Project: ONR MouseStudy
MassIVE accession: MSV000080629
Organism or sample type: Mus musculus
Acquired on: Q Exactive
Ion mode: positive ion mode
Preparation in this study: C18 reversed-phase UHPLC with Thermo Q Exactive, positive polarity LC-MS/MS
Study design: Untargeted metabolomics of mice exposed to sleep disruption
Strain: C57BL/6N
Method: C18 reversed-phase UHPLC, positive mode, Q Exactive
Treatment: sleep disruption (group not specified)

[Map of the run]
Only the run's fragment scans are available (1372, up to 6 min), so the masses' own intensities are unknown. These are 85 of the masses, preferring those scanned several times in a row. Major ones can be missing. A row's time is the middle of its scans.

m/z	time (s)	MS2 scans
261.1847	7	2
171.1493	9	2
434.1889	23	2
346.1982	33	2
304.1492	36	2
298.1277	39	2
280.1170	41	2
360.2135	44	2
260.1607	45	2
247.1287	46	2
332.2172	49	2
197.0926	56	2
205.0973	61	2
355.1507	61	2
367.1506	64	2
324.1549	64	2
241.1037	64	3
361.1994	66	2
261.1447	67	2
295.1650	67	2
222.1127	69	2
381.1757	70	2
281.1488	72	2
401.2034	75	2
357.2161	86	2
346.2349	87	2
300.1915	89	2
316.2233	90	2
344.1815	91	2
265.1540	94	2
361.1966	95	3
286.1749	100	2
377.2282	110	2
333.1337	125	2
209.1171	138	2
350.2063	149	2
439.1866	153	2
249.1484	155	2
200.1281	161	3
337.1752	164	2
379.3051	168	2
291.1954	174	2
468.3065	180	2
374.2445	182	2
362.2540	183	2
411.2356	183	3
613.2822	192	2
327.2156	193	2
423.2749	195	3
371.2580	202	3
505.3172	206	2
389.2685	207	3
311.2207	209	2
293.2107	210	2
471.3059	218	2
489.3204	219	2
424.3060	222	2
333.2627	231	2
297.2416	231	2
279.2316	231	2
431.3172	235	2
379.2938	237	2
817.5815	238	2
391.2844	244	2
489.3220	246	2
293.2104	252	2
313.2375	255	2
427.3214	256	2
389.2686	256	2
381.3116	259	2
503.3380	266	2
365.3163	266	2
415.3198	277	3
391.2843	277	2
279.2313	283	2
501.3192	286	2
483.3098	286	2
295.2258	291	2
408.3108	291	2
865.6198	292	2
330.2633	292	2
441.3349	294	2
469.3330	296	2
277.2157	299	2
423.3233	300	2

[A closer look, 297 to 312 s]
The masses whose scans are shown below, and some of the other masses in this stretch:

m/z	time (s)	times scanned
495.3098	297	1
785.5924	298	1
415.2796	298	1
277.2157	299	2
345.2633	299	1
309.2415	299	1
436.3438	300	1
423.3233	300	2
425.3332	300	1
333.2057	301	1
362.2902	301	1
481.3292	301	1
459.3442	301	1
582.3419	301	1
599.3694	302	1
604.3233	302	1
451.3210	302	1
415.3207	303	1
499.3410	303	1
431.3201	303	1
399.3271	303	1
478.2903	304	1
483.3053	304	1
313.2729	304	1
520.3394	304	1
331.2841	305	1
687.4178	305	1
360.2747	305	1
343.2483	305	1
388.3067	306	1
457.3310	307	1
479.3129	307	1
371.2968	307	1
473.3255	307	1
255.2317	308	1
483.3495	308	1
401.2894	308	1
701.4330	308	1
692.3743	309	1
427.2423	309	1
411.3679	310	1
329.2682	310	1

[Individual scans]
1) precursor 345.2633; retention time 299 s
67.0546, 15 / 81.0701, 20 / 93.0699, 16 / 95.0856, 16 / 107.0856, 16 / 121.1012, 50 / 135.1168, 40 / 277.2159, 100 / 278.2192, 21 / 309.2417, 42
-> A weak lead: FA 18:1;O3 methyl ester, C19H36O5, [M+H]+. Estimated probability 0.52.
Annotated peaks:
309.2417 C19H33O3+ (2 H2O lost)
277.2159 C18H29O2+
135.1168 C10H15+
107.0856 C8H11+
95.0856 C7H11+
93.0699 C7H9+
81.0701 C6H9+
67.0546 C5H7+

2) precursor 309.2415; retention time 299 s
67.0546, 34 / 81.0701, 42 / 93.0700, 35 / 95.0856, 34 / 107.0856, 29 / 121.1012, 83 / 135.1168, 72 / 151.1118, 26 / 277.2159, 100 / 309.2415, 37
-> Comes out with scan 1, and together they fit one molecule, C19H36O5, as [M+H]+ there and [M+H-2H2O]+ here. So this ion is probably C19H33O3+.
Annotated peaks:
309.2415 C19H33O3+ (precursor)
277.2159 C18H29O2+ (CH4O lost)
151.1118 C10H15O+ (C9H18O2 lost)
135.1168 C10H15+ (C9H18O3 lost)
107.0856 C8H11+
95.0856 C7H11+
93.0700 C7H9+
81.0701 C6H9+
67.0546 C5H7+

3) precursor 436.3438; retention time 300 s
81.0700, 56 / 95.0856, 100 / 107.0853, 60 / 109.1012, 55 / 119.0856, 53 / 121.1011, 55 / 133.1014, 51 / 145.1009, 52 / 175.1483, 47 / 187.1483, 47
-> Composition C26H46NO4+; not identified further. A better scan would help confirm this. Estimated probability 0.98.
Annotated peaks:
187.1483 C14H19+
175.1483 C13H19+
145.1009 C11H13+
133.1014 C10H13+
119.0856 C9H11+
109.1012 C8H13+
107.0853 C8H11+
95.0856 C7H11+
81.0700 C6H9+

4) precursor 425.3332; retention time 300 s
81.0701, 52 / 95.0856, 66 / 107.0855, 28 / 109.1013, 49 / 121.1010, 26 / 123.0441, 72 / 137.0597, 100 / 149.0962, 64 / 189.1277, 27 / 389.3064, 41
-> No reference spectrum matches. Formula: undetermined. Small ions: 109.1013 C8H13+, 107.0855 C8H11+, 95.0856 C7H11+, 81.0701 C6H9+.

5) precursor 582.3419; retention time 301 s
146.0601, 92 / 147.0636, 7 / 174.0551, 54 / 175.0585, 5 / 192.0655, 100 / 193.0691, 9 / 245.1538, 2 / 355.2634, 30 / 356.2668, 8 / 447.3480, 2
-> C34H48NO7+; most likely C34H47NO7 as [M+H]+. No structure assigned. Estimated probability 0.91. Likely class: Steroids and steroid derivatives. A better scan would help confirm this.
Annotated peaks:
355.2634 C24H35O2+
192.0655 C10H10NO3+
174.0551 C10H8NO2+
146.0601 C9H8NO+
Structure candidates for C34H47NO7 [M+H]+, most likely first:
0.15 CC(CCC(=O)O)C1CCC2C3C(O)CC4CC(OC(=O)CC5C(=O)Nc6ccccc65)CCC4(C)C3CC(O)C12C (in silico)
0.85 none of these

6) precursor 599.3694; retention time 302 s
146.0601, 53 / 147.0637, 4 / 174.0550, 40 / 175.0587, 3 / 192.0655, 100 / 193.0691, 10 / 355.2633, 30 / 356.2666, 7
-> Comes out with scan 5, and the two masses fit one molecule, C34H47NO7, as [M+H]+ there and [M+NH4]+ here. That would make the ion C34H51N2O7+.
Annotated peaks:
355.2633 C24H35O2+
192.0655 C10H10NO3+
174.0550 C10H8NO2+
146.0601 C9H8NO+
Structure candidates for C34H47NO7 [M+NH4]+, most likely first:
0.15 CC(CCC(=O)O)C1CCC2C3C(O)CC4CC(OC(=O)CC5C(=O)Nc6ccccc65)CCC4(C)C3CC(O)C12C (in silico)
0.85 none of these

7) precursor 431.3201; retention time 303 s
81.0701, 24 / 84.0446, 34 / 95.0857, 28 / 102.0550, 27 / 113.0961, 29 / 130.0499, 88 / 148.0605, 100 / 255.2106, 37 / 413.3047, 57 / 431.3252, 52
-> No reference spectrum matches. Formula: undetermined. Small ions: 130.0499 C5H8NO3+, 102.0550 C4H8NO2+, 95.0857 C7H11+, 84.0446 C4H6NO+, 81.0701 C6H9+. Possible markers: 84.0446 (glutamate or glutamine fragment).

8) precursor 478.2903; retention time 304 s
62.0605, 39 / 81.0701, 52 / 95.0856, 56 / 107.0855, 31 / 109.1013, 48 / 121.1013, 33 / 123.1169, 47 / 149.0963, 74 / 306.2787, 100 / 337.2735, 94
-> Fragments are those of a lysophosphatidylethanolamine. Mass fits LPE 18:2, C23H44NO7P, as [M+H]+.
Annotated peaks:
337.2735 C21H37O3+ (C2H8NO4P lost)
306.2787 C20H36NO+ (C3H9O6P lost)
149.0963 C10H13O+
123.1169 C9H15+
109.1013 C8H13+
107.0855 C8H11+
95.0856 C7H11+
81.0701 C6H9+
62.0605 C2H8NO+

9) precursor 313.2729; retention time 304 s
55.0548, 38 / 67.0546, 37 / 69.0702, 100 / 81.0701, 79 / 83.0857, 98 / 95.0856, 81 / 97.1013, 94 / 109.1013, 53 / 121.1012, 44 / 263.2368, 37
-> Composition C19H37O3+; not identified further. Estimated probability 1.00.
Annotated peaks:
263.2368 C18H31O+
109.1013 C8H13+
97.1013 C7H13+
95.0856 C7H11+
83.0857 C6H11+
81.0701 C6H9+
69.0702 C5H9+
67.0546 C5H7+
55.0548 C4H7+

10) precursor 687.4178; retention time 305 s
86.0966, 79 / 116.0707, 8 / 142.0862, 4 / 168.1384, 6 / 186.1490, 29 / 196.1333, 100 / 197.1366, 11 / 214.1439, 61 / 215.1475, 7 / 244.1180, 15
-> C33H59N4O11+; most likely C33H55N3O11 as [M+NH4]+. No structure assigned. Estimated probability 0.94.
Annotated peaks:
244.1180 C11H18NO5+
214.1439 C11H20NO3+
196.1333 C11H18NO2+
186.1490 C10H20NO2+
168.1384 C10H18NO+
142.0862 C7H12NO2+
116.0707 C5H10NO2+
86.0966 C5H12N+
Structure candidates for C33H55N3O11 [M+NH4]+, most likely first:
0.20 CC(C)C1OC(=O)C(C(C)C)N(C)C(=O)C(C(C)C)OC(=O)C(C(C)C(=O)O)N(C)C(=O)C(C(C)C)OC(=O)C(C(C)C)N(C)C1=O (in silico)
0.03 CC(C)C1OC(=O)C(C(C)C)N(C)C(=O)C(C(C)C)OC(=O)C(C(C)C)N(C)C(=O)C(C(C)C(=O)O)OC(=O)C(C(C)C)N(C)C1=O (in silico)
0.77 none of these

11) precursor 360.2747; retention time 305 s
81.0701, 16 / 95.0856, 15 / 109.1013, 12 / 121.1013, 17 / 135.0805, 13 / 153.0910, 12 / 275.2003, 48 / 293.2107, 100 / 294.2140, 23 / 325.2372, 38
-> C19H38NO5+; most likely C19H34O5 as [M+NH4]+. No structure assigned. Estimated probability 0.96.
Annotated peaks:
325.2372 C19H33O4+ (H2O + NH3 lost)
293.2107 C18H29O3+
275.2003 C18H27O2+
153.0910 C9H13O2+
135.0805 C9H11O+
109.1013 C8H13+
95.0856 C7H11+
81.0701 C6H9+

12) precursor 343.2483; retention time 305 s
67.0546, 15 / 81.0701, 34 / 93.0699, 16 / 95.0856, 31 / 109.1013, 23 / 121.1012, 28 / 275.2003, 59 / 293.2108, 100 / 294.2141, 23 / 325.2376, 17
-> Appears at about the same time as scan 11, and together they fit one molecule, C19H34O5, as [M+NH4]+ there and [M+H]+ here. The ion is then C19H35O5+.
Annotated peaks:
325.2376 C19H33O4+ (H2O lost)
293.2108 C18H29O3+
275.2003 C18H27O2+
109.1013 C8H13+
95.0856 C7H11+
93.0699 C7H9+
81.0701 C6H9+
67.0546 C5H7+

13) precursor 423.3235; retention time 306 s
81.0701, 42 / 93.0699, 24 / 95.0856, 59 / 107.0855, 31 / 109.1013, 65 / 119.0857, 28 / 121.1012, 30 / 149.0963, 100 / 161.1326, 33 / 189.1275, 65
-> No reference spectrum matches. Formula: undetermined. Small ions: 161.1326 C12H17+, 119.0857 C9H11+, 109.1013 C8H13+, 107.0855 C8H11+, 95.0856 C7H11+, 93.0699 C7H9+, 81.0701 C6H9+.

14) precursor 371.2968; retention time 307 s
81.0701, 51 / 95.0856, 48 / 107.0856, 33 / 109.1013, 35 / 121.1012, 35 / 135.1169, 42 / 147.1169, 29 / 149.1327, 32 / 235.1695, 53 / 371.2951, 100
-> Composition C25H39O2+; not identified further. Estimated probability 1.00.
Annotated peaks:
371.2951 C25H39O2+ (precursor)
235.1695 C15H23O2+ (C10H16 lost)
149.1327 C11H17+
147.1169 C11H15+
135.1169 C10H15+
109.1013 C8H13+
107.0856 C8H11+
95.0856 C7H11+
81.0701 C6H9+

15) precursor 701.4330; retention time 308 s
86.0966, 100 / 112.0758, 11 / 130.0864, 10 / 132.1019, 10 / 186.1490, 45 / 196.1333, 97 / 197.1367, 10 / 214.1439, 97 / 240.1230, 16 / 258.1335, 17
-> C34H61N4O11+; most likely C34H57N3O11 as [M+NH4]+. No structure assigned. Estimated probability 0.95. Likely class: Peptidomimetics.
Annotated peaks:
258.1335 C12H20NO5+
240.1230 C12H18NO4+
214.1439 C11H20NO3+
196.1333 C11H18NO2+
186.1490 C10H20NO2+
132.1019 C6H14NO2+
130.0864 C6H12NO2+
112.0758 C6H10NO+
86.0966 C5H12N+
Structure candidates for C34H57N3O11 [M+NH4]+, most likely first:
0.06 CCC(C(=O)O)C1C(=O)OC(C(C)C)C(=O)N(C)C(C(C)C)C(=O)OC(C(C)C)C(=O)N(C)C(C(C)C)C(=O)OC(C(C)C)C(=O)N1C (in silico)
0.04 CC(C)C1OC(=O)C(C(C)C)N(C)C(=O)C(C(C)C)OC(=O)C(C(C)CC(=O)O)N(C)C(=O)C(C(C)C)OC(=O)C(C(C)C)N(C)C1=O (in silico)
0.03 CCC(C(=O)O)C1OC(=O)C(C(C)C)N(C)C(=O)C(C(C)C)OC(=O)C(C(C)C)N(C)C(=O)C(C(C)C)OC(=O)C(C(C)C)N(C)C1=O (in silico)
0.87 none of these

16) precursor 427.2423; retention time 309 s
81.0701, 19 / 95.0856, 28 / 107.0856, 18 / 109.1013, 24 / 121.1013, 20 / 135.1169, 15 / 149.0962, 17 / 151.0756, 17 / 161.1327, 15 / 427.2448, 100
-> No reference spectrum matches. Formula candidates: C21H35N2O7+, score 0.15. Small ions: 161.1327 C12H17+, 135.1169 C10H15+, 109.1013 C8H13+, 107.0856 C8H11+, 95.0856 C7H11+, 81.0701 C6H9+.

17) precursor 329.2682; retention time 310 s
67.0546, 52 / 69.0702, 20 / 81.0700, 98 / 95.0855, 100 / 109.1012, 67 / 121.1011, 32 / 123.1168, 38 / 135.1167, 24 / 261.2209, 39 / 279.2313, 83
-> C19H37O4+; most likely C19H36O4 as [M+H]+. No structure assigned. Estimated probability 0.86.
Annotated peaks:
279.2313 C18H31O2+
261.2209 C18H29O+
135.1167 C10H15+
123.1168 C9H15+
109.1012 C8H13+
95.0855 C7H11+
81.0700 C6H9+
69.0702 C5H9+
67.0546 C5H7+

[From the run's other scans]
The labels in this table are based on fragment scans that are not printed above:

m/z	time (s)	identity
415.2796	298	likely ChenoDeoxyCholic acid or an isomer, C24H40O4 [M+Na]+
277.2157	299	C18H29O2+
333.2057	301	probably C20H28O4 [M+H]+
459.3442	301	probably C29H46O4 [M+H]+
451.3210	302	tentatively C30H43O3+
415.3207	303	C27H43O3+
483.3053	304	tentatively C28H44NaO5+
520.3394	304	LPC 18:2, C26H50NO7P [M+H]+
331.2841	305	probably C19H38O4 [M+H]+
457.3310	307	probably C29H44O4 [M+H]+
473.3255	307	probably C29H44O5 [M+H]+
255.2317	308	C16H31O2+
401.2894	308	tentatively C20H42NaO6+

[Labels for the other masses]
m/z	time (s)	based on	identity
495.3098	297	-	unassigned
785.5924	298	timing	probably [2M+H]+ of the molecule that gives 415.2796 (likely ChenoDeoxyCholic acid or an isomer)
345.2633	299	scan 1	tentatively FA 18:1;O3 methyl ester, C19H36O5 [M+H]+
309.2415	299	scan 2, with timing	probably [M+H-2H2O]+ of the molecule that gives 345.2633 (tentatively FA 18:1;O3 methyl ester)
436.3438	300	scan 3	probably C26H46NO4+
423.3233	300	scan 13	unassigned
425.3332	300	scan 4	unassigned
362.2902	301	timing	probably [M+NH4]+ of the molecule that gives 345.2633 (tentatively FA 18:1;O3 methyl ester)
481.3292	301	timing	probably [M+Na]+ of the molecule that gives 459.3442 (C29H46O4)
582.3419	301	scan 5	probably C34H47NO7 [M+H]+
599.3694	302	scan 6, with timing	probably [M+NH4]+ of the molecule that gives 582.3419 (C34H47NO7)
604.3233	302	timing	probably [M+Na]+ of the molecule that gives 582.3419 (C34H47NO7)
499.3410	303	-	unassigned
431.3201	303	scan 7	unassigned
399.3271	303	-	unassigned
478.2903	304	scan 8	LPE 18:2, C23H44NO7P [M+H]+
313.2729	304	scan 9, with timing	probably [M+H-H2O]+ of the molecule that gives 331.2841 (C19H38O4)
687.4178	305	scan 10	probably C33H55N3O11 [M+NH4]+
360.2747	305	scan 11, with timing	probably [M+NH4]+ of the molecule that gives 343.2483 (C19H34O5)
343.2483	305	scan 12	probably C19H34O5 [M+H]+
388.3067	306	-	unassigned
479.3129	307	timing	probably [M+Na]+ of the molecule that gives 457.3310 (C29H44O4)
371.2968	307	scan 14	C25H39O2+
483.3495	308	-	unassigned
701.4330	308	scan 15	probably C34H57N3O11 [M+NH4]+
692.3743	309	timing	probably [M+Na]+ of the molecule that gives 687.4178 (C33H55N3O11)
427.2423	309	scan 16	unassigned
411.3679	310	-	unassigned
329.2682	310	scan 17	probably C19H36O4 [M+H]+

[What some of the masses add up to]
- At 298 s, 2 masses probably come from one molecule, likely ChenoDeoxyCholic acid or an isomer (C24H40O4): 415.2796 [M+Na]+ and 785.5924 [2M+H]+.
- At 299 s, 3 masses probably come from one molecule, tentatively FA 18:1;O3 methyl ester (C19H36O5): 345.2633 [M+H]+, 362.2902 [M+NH4]+ and 309.2415 [M+H-2H2O]+.
- At 301 s, 2 masses probably come from one molecule, C29H46O4: 459.3442 [M+H]+ and 481.3292 [M+Na]+.
- At 301 s, 3 masses probably come from one molecule, C34H47NO7: 582.3419 [M+H]+, 604.3233 [M+Na]+ and 599.3694 [M+NH4]+.
- At 305 s, 2 masses probably come from one molecule, C19H38O4: 331.2841 [M+H]+ and 313.2729 [M+H-H2O]+.
- At 305 s, 2 masses probably come from one molecule, C33H55N3O11: 687.4178 [M+NH4]+ and 692.3743 [M+Na]+.
- At 305 s, 2 masses probably come from one molecule, C19H34O5: 343.2483 [M+H]+ and 360.2747 [M+NH4]+.
- At 307 s, 2 masses probably come from one molecule, C29H44O4: 457.3310 [M+H]+ and 479.3129 [M+Na]+.